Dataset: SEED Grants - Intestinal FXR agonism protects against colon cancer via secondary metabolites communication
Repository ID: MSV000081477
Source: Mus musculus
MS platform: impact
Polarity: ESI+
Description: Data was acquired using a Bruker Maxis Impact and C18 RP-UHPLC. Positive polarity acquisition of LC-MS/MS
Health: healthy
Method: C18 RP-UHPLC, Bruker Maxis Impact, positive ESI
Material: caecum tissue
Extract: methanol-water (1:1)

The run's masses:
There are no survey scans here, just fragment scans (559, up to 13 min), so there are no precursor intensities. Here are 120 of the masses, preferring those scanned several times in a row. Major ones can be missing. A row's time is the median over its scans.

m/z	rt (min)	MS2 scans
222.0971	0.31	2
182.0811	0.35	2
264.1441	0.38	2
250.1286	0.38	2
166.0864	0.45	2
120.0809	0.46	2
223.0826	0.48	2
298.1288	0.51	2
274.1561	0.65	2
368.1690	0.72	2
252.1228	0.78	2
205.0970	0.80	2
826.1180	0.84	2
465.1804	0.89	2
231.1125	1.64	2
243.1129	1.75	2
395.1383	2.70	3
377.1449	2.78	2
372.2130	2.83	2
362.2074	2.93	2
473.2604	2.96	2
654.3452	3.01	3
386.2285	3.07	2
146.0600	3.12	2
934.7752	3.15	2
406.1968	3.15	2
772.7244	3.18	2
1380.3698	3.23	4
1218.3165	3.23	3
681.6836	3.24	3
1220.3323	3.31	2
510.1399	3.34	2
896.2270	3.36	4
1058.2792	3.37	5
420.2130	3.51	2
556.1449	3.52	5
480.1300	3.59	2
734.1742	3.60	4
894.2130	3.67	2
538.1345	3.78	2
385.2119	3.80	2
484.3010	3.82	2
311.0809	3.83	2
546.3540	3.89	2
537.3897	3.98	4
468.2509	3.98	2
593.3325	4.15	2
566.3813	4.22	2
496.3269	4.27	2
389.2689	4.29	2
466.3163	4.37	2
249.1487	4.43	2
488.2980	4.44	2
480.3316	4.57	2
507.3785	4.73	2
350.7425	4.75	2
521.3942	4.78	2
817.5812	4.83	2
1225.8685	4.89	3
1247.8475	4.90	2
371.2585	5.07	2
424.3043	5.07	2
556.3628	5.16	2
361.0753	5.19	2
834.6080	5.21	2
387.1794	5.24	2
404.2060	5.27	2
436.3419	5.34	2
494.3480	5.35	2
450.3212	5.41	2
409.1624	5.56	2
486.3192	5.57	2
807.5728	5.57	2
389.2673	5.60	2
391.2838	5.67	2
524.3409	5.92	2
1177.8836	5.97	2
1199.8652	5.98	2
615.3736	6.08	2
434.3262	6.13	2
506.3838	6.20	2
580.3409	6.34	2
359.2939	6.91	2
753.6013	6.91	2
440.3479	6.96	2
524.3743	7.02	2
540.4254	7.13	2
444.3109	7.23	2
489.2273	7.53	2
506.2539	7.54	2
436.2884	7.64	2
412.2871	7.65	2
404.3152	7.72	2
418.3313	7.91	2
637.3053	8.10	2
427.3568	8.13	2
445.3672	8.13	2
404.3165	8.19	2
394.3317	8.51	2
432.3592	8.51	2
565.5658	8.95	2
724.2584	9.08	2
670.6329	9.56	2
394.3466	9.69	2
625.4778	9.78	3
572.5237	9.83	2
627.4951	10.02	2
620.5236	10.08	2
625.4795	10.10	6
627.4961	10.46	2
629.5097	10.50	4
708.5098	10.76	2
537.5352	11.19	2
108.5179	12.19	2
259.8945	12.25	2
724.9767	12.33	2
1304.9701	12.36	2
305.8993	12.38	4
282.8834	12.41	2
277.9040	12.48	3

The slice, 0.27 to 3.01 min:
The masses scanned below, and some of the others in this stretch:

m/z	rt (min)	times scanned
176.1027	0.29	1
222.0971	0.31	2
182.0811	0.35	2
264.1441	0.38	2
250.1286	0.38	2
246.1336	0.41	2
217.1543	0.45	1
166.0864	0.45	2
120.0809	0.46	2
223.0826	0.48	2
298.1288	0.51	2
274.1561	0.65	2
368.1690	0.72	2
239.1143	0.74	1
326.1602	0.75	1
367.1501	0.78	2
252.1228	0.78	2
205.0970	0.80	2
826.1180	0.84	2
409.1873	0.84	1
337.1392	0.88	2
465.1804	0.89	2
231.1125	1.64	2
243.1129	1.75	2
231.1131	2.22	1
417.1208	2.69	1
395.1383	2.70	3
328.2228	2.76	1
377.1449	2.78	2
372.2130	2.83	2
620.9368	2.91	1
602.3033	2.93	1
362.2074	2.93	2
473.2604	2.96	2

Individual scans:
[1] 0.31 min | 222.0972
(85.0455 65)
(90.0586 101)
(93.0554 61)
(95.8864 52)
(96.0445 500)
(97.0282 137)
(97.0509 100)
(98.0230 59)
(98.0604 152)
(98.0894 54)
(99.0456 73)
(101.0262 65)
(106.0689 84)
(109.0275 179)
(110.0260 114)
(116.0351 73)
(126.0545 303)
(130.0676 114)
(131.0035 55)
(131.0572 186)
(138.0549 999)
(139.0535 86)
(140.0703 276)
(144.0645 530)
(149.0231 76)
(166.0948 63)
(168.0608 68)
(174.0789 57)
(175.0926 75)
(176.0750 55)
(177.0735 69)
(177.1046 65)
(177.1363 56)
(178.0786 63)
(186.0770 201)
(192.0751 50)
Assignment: Likely formula C8H15NO6 ([M+H]+, ion C8H16NO6+).
Peak formulas, by exact mass:
93.0554 C3H9O3+
96.0445 C5H6NO+
97.0282 C5H5O2+
98.0230 C4H4NO2+
98.0604 C5H8NO+
109.0275 C6H5O2+
116.0351 C4H6NO3+
126.0545 C6H8NO2+
138.0549 C7H8NO2+
140.0703 C7H10NO2+
144.0645 C6H10NO3+ (loss of C2H6O3)
186.0770 C8H12NO4+ (loss of 2 H2O)
Structure candidates for C8H15NO6 [M+H]+, most likely first:
N-acetylglucosamine, CC(=O)NC1C(O)OC(CO)C(O)C1O, p=0.38
N-Acetyl-D-Mannosamine, CC(=O)NC(C=O)C(O)C(O)C(O)CO, p=0.16
not listed, p=0.46

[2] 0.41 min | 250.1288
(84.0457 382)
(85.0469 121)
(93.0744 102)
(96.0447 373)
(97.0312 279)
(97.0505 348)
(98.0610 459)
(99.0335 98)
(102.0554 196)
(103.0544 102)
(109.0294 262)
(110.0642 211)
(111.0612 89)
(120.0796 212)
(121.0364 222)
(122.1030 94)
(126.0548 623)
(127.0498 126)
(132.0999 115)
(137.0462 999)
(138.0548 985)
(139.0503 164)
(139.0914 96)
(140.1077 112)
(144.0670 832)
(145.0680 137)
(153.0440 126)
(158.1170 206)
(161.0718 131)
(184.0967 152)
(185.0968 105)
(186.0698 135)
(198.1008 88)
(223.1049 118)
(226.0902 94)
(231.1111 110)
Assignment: Likely formula C10H19NO6 ([M+H]+, ion C10H20NO6+). A better scan would help confirm this.
Peak formulas, by exact mass:
96.0447 C5H6NO+
98.0610 C5H8NO+
102.0554 C4H8NO2+
103.0544 C8H7+
109.0294 C6H5O2+
126.0548 C6H8NO2+
137.0462 C7H7NO2+•
138.0548 C7H8NO2+
140.1077 C8H14NO+
158.1170 C8H16NO2+ (loss of C2H4O4)
184.0967 C9H14NO3+
Structure candidates for C10H19NO6 [M+H]+, most likely first:
Conagenin, CC(O)C(C)C(O)C(=O)NC(C)(CO)C(=O)O, p=0.28
not listed, p=0.72

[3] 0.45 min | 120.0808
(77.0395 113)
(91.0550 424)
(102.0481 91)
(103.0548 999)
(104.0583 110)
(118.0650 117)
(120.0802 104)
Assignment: The ion is C8H10N+. A better scan would help confirm this.
Peak formulas, by exact mass:
77.0395 C6H5+ (loss of C2H5N)
91.0550 C7H7+ (loss of CH3N)
103.0548 C8H7+ (loss of NH3)
120.0802 precursor

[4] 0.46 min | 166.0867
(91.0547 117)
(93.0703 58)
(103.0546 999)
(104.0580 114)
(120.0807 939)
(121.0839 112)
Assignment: [M+H]+ of C9H11NO2; best candidate, uncertain: Phenylalanine, NC(Cc1ccccc1)C(=O)O.
Peak formulas, by exact mass:
91.0547 C7H7+ (loss of C2H5NO2)
93.0703 C7H9+ (loss of C2H3NO2)
103.0546 C8H7+ (loss of CH5NO2)
120.0807 C8H10N+ (loss of CH2O2)
Structure candidates for C9H11NO2 [M+H]+, most likely first:
Phenylalanine, NC(Cc1ccccc1)C(=O)O, p=0.68
not listed, p=0.32

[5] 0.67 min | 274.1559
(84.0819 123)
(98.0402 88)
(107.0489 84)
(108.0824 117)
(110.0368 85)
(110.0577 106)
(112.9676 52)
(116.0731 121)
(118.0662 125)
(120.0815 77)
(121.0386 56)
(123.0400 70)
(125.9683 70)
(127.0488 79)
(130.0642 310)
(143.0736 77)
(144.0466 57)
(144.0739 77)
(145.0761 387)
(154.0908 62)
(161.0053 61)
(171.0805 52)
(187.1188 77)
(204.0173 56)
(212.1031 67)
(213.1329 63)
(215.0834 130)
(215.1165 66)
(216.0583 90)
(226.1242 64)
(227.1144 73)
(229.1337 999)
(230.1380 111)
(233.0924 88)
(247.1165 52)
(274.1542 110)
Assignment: Likely formula C15H19N3O2 ([M+H]+, ion C15H20N3O2+). A better scan would help confirm this.
Peak formulas, by exact mass:
107.0489 C7H7O+
120.0815 C8H10N+
130.0642 C9H8N+
145.0761 C9H9N2+
171.0805 C12H11O+
229.1337 C14H17N2O+ (loss of CH3NO)
274.1542 precursor

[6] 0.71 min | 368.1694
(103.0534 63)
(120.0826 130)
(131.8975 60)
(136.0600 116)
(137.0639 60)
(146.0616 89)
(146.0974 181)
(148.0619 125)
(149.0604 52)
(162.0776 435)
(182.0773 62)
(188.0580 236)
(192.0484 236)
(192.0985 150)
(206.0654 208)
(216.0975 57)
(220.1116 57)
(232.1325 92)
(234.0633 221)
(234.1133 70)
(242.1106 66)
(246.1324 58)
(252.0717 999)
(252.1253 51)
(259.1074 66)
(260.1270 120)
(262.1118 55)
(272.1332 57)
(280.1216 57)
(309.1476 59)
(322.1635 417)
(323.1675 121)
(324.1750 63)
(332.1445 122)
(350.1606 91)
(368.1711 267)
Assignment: Neutral losses: CH2O2 to 322.1635. By mass alone: 162.0776 C7H8N5+, 148.0619 C6H6N5+.

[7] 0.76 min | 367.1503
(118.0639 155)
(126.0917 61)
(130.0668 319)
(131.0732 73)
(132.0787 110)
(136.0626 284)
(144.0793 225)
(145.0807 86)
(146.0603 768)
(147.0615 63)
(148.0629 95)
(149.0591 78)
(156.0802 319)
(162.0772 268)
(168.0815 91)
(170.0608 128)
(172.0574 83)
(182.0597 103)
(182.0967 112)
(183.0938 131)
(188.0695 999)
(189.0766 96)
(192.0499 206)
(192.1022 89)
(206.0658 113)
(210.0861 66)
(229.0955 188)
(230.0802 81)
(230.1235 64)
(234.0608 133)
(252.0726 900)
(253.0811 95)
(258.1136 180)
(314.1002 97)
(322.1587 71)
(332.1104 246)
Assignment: The ion is C17H23N2O7+.

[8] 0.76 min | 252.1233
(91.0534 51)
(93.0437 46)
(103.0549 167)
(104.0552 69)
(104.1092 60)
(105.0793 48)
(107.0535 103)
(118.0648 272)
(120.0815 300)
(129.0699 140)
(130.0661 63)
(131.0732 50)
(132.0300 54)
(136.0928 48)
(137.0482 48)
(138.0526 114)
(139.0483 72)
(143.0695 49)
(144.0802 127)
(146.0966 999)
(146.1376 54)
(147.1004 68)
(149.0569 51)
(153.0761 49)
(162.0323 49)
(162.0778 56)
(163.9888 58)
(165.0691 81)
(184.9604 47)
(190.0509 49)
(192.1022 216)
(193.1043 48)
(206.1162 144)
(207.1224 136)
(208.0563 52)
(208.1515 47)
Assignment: Likely formula C13H17NO4 ([M+H]+, ion C13H18NO4+).
Peak formulas, by exact mass:
91.0534 C7H7+
103.0549 C8H7+
118.0648 C8H8N+
120.0815 C8H10N+
129.0699 C10H9+
132.0300 C4H6NO4+
143.0695 C7H11O3+
144.0802 C10H10N+
146.0966 C10H12N+
192.1022 C11H14NO2+ (loss of C2H4O2)

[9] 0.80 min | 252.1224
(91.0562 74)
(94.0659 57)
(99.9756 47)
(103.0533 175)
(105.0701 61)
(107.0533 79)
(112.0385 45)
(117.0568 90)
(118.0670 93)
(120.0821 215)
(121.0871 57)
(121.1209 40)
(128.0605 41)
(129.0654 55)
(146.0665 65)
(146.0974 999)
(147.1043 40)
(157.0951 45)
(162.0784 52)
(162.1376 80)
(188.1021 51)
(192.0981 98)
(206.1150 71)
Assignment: Likely formula C13H17NO4 ([M+H]+, ion C13H18NO4+). A better scan would help confirm this.
Peak formulas, by exact mass:
94.0659 C6H8N+
103.0533 C8H7+
105.0701 C8H9+
112.0385 C5H6NO2+
146.0974 C10H12N+
Structure candidates for C13H17NO4 [M+H]+, most likely first:
2-[[(2R)-1-phenylpropan-2-yl]amino]butanedioic acid, CC(Cc1ccccc1)NC(CC(=O)O)C(=O)O, p=0.22
1-methyl hydrogen 3-phenyl-2(s),2'(s)-iminodipropionate, COC(=O)C(Cc1ccccc1)NC(C)C(=O)O, p=0.06
not listed, p=0.72

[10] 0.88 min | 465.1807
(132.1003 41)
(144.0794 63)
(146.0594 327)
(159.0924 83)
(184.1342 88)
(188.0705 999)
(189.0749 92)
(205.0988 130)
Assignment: Ion formula probably C21H29N4O6S+.
Peak formulas, by exact mass:
146.0594 C9H8NO+
159.0924 C10H11N2+
188.0705 C11H10NO2+
Structure candidates for C21H28N4O6S [M+H]+, most likely first:
CSCCC(NC(=O)C(N)CCC(=O)O)C(=O)NC(Cc1c[nH]c2ccccc12)C(=O)O, p=0.15
CSCCC(N)C(=O)NC(CCC(=O)O)C(=O)NC(Cc1c[nH]c2ccccc12)C(=O)O, p=0.10
not listed, p=0.75

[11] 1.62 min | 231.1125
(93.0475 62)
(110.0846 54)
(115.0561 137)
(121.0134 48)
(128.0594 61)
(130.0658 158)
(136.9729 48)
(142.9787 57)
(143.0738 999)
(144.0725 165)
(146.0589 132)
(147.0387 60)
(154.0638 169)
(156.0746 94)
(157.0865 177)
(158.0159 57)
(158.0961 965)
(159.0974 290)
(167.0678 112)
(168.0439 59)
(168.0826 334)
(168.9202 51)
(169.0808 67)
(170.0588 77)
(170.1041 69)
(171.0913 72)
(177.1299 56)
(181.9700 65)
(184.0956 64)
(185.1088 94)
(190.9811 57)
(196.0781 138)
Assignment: Likely formula C13H14N2O2 ([M+H]+, ion C13H15N2O2+).
Peak formulas, by exact mass:
130.0658 C9H8N+
143.0738 C10H9N+•
158.0961 C11H12N+ (loss of C2H3NO2)
168.0439 C11H6NO+
171.0913 C11H11N2+ (loss of C2H4O2)
Structure candidates for C13H14N2O2 [M+H]+, most likely first:
Tetrahydroharman-3-carboxylic acid, CC1NC(C(=O)O)Cc2c1[nH]c1ccccc21, p=0.45
not listed, p=0.55

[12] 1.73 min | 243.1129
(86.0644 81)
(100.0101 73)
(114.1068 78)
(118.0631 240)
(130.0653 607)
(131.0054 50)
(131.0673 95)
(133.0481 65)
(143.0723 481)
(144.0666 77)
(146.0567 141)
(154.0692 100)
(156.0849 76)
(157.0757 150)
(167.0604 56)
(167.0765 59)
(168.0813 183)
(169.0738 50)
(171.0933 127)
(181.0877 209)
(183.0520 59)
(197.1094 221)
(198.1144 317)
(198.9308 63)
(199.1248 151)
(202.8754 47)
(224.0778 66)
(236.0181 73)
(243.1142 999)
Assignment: Likely formula C14H14N2O2 ([M+H]+, ion C14H15N2O2+).
Peak formulas, by exact mass:
130.0653 C9H8N+
143.0723 C10H9N+•
157.0757 C10H9N2+ (loss of C4H6O2)
167.0604 C11H7N2+ (loss of C3H8O2)
168.0813 C12H10N+ (loss of C2H5NO2)
181.0877 C13H11N+•
198.1144 C13H14N2+•
243.1142 precursor

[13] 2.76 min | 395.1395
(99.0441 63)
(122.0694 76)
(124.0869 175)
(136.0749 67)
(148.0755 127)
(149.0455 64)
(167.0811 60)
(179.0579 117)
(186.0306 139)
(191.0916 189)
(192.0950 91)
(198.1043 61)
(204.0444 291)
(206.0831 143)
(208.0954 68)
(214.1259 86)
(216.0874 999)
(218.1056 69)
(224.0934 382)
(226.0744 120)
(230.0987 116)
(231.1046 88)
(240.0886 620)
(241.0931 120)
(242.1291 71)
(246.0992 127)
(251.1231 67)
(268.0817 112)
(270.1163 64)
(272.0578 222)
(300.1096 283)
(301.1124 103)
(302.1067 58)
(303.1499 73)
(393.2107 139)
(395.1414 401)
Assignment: Likely formula C17H22N4O5S ([M+H]+, ion C17H23N4O5S+). A better scan would help confirm this.
Peak formulas, by exact mass:
99.0441 C5H7O2+
124.0869 C6H10N3+
136.0749 C8H10NO+
148.0755 C9H10NO+
149.0455 C6H5N4O+
167.0811 C8H11N2O2+
179.0579 C9H9NO3+•
191.0916 C8H15O5+
214.1259 C11H20NOS+
216.0874 C9H14NO5+
226.0744 C7H16NO5S+
231.1046 C11H19O3S+
242.1291 C14H16N3O+
246.0992 C13H14N2O3+•
270.1163 C13H20NO3S+
272.0578 C11H14NO5S+
300.1096 C16H16N2O4+•
302.1067 C13H20NO5S+ (loss of C4H3N3)
395.1414 precursor
Structure candidates for C17H22N4O5S [M+H]+, most likely first:
Cc1cc(C)nc(NS(=O)(=O)c2ccc(NC3CC(O)C(CO)O3)cc2)n1 (in silico), p=0.12
not listed, p=0.88

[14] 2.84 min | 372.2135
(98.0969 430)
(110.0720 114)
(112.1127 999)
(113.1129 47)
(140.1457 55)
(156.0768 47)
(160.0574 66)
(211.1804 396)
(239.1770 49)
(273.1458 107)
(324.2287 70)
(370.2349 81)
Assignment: By mass alone: 112.1127 C7H14N+, 98.0969 C6H12N+.

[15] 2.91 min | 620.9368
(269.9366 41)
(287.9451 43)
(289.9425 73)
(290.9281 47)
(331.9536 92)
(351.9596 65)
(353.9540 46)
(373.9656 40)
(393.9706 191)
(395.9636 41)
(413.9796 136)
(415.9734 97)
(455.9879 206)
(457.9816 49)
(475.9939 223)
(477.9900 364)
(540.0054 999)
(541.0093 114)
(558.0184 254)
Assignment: Reads as inorganic or metal-containing ion.

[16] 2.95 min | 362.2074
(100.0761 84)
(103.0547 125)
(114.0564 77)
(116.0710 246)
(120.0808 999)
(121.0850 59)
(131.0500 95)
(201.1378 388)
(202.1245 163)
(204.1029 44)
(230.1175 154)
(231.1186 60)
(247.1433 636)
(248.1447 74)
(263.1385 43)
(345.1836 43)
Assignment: [M+H]+ of C19H27N3O4; a weak lead is Val-Phe-Pro, CC(C)C(N)C(=O)NC(Cc1ccccc1)C(=O)N1CCCC1C(=O)O or something close to it.
Peak formulas, by exact mass:
100.0761 C5H10NO+
103.0547 C8H7+
116.0710 C5H10NO2+
120.0808 C8H10N+
131.0500 C9H7O+
201.1378 C13H17N2+
230.1175 C14H16NO2+
247.1433 C14H19N2O2+
263.1385 C14H19N2O3+ (loss of C5H9NO)
Structure candidates for C19H27N3O4 [M+H]+, most likely first:
Val-Phe-Pro, CC(C)C(N)C(=O)NC(Cc1ccccc1)C(=O)N1CCCC1C(=O)O, p=0.07
Phe-Val-Pro, CC(C)C(NC(=O)C(N)Cc1ccccc1)C(=O)N1CCCC1C(=O)O, p=0.05
not listed, p=0.88

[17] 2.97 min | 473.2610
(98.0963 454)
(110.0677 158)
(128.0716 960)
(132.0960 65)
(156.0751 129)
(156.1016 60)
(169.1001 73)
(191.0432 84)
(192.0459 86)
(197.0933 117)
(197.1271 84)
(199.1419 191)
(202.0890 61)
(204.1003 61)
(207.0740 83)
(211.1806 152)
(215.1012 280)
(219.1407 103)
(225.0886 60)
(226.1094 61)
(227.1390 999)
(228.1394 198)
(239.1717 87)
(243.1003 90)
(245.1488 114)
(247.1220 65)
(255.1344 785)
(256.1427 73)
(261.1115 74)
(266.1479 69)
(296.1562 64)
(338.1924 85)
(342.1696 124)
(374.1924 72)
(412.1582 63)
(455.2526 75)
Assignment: By mass alone: 156.1016 C8H14NO2+, 98.0963 C6H12N+.

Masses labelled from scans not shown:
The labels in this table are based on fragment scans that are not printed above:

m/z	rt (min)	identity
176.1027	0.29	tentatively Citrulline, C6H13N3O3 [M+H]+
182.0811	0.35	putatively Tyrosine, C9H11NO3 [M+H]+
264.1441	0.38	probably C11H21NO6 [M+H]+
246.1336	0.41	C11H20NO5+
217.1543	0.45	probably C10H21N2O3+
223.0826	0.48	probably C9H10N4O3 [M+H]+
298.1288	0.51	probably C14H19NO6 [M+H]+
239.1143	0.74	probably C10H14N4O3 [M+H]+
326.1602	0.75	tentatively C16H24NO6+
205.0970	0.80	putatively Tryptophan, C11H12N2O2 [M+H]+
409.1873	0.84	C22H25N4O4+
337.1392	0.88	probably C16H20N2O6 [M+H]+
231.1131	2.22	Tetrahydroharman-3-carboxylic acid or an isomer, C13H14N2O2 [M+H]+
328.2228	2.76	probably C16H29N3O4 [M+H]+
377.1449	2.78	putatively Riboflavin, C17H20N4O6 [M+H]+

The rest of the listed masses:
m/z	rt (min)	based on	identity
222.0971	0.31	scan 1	probably C8H15NO6 [M+H]+
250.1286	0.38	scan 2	probably C10H19NO6 [M+H]+
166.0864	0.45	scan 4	tentatively Phenylalanine, C9H11NO2 [M+H]+
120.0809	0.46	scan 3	probably C8H10N+
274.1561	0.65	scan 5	probably C15H19N3O2 [M+H]+
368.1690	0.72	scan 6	not assigned
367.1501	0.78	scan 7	probably C17H23N2O7+
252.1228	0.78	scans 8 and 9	probably C13H17NO4 [M+H]+
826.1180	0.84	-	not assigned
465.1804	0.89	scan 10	tentatively C21H29N4O6S+
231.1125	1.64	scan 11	probably C13H14N2O2 [M+H]+
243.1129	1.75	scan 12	probably C14H14N2O2 [M+H]+
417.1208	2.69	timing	probably [M+Na]+ of the molecule that gives 395.1383 (C17H22N4O5S)
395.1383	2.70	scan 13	probably C17H22N4O5S [M+H]+
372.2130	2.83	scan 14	not assigned
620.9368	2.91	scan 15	probably an inorganic or metal-containing ion
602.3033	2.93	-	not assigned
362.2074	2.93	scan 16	tentatively Val-Phe-Pro or an isomer, C19H27N3O4 [M+H]+
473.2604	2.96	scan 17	not assigned

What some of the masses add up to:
- At 2.70 min, 2 masses probably come from one molecule, C17H22N4O5S: 395.1383 [M+H]+ and 417.1208 [M+Na]+.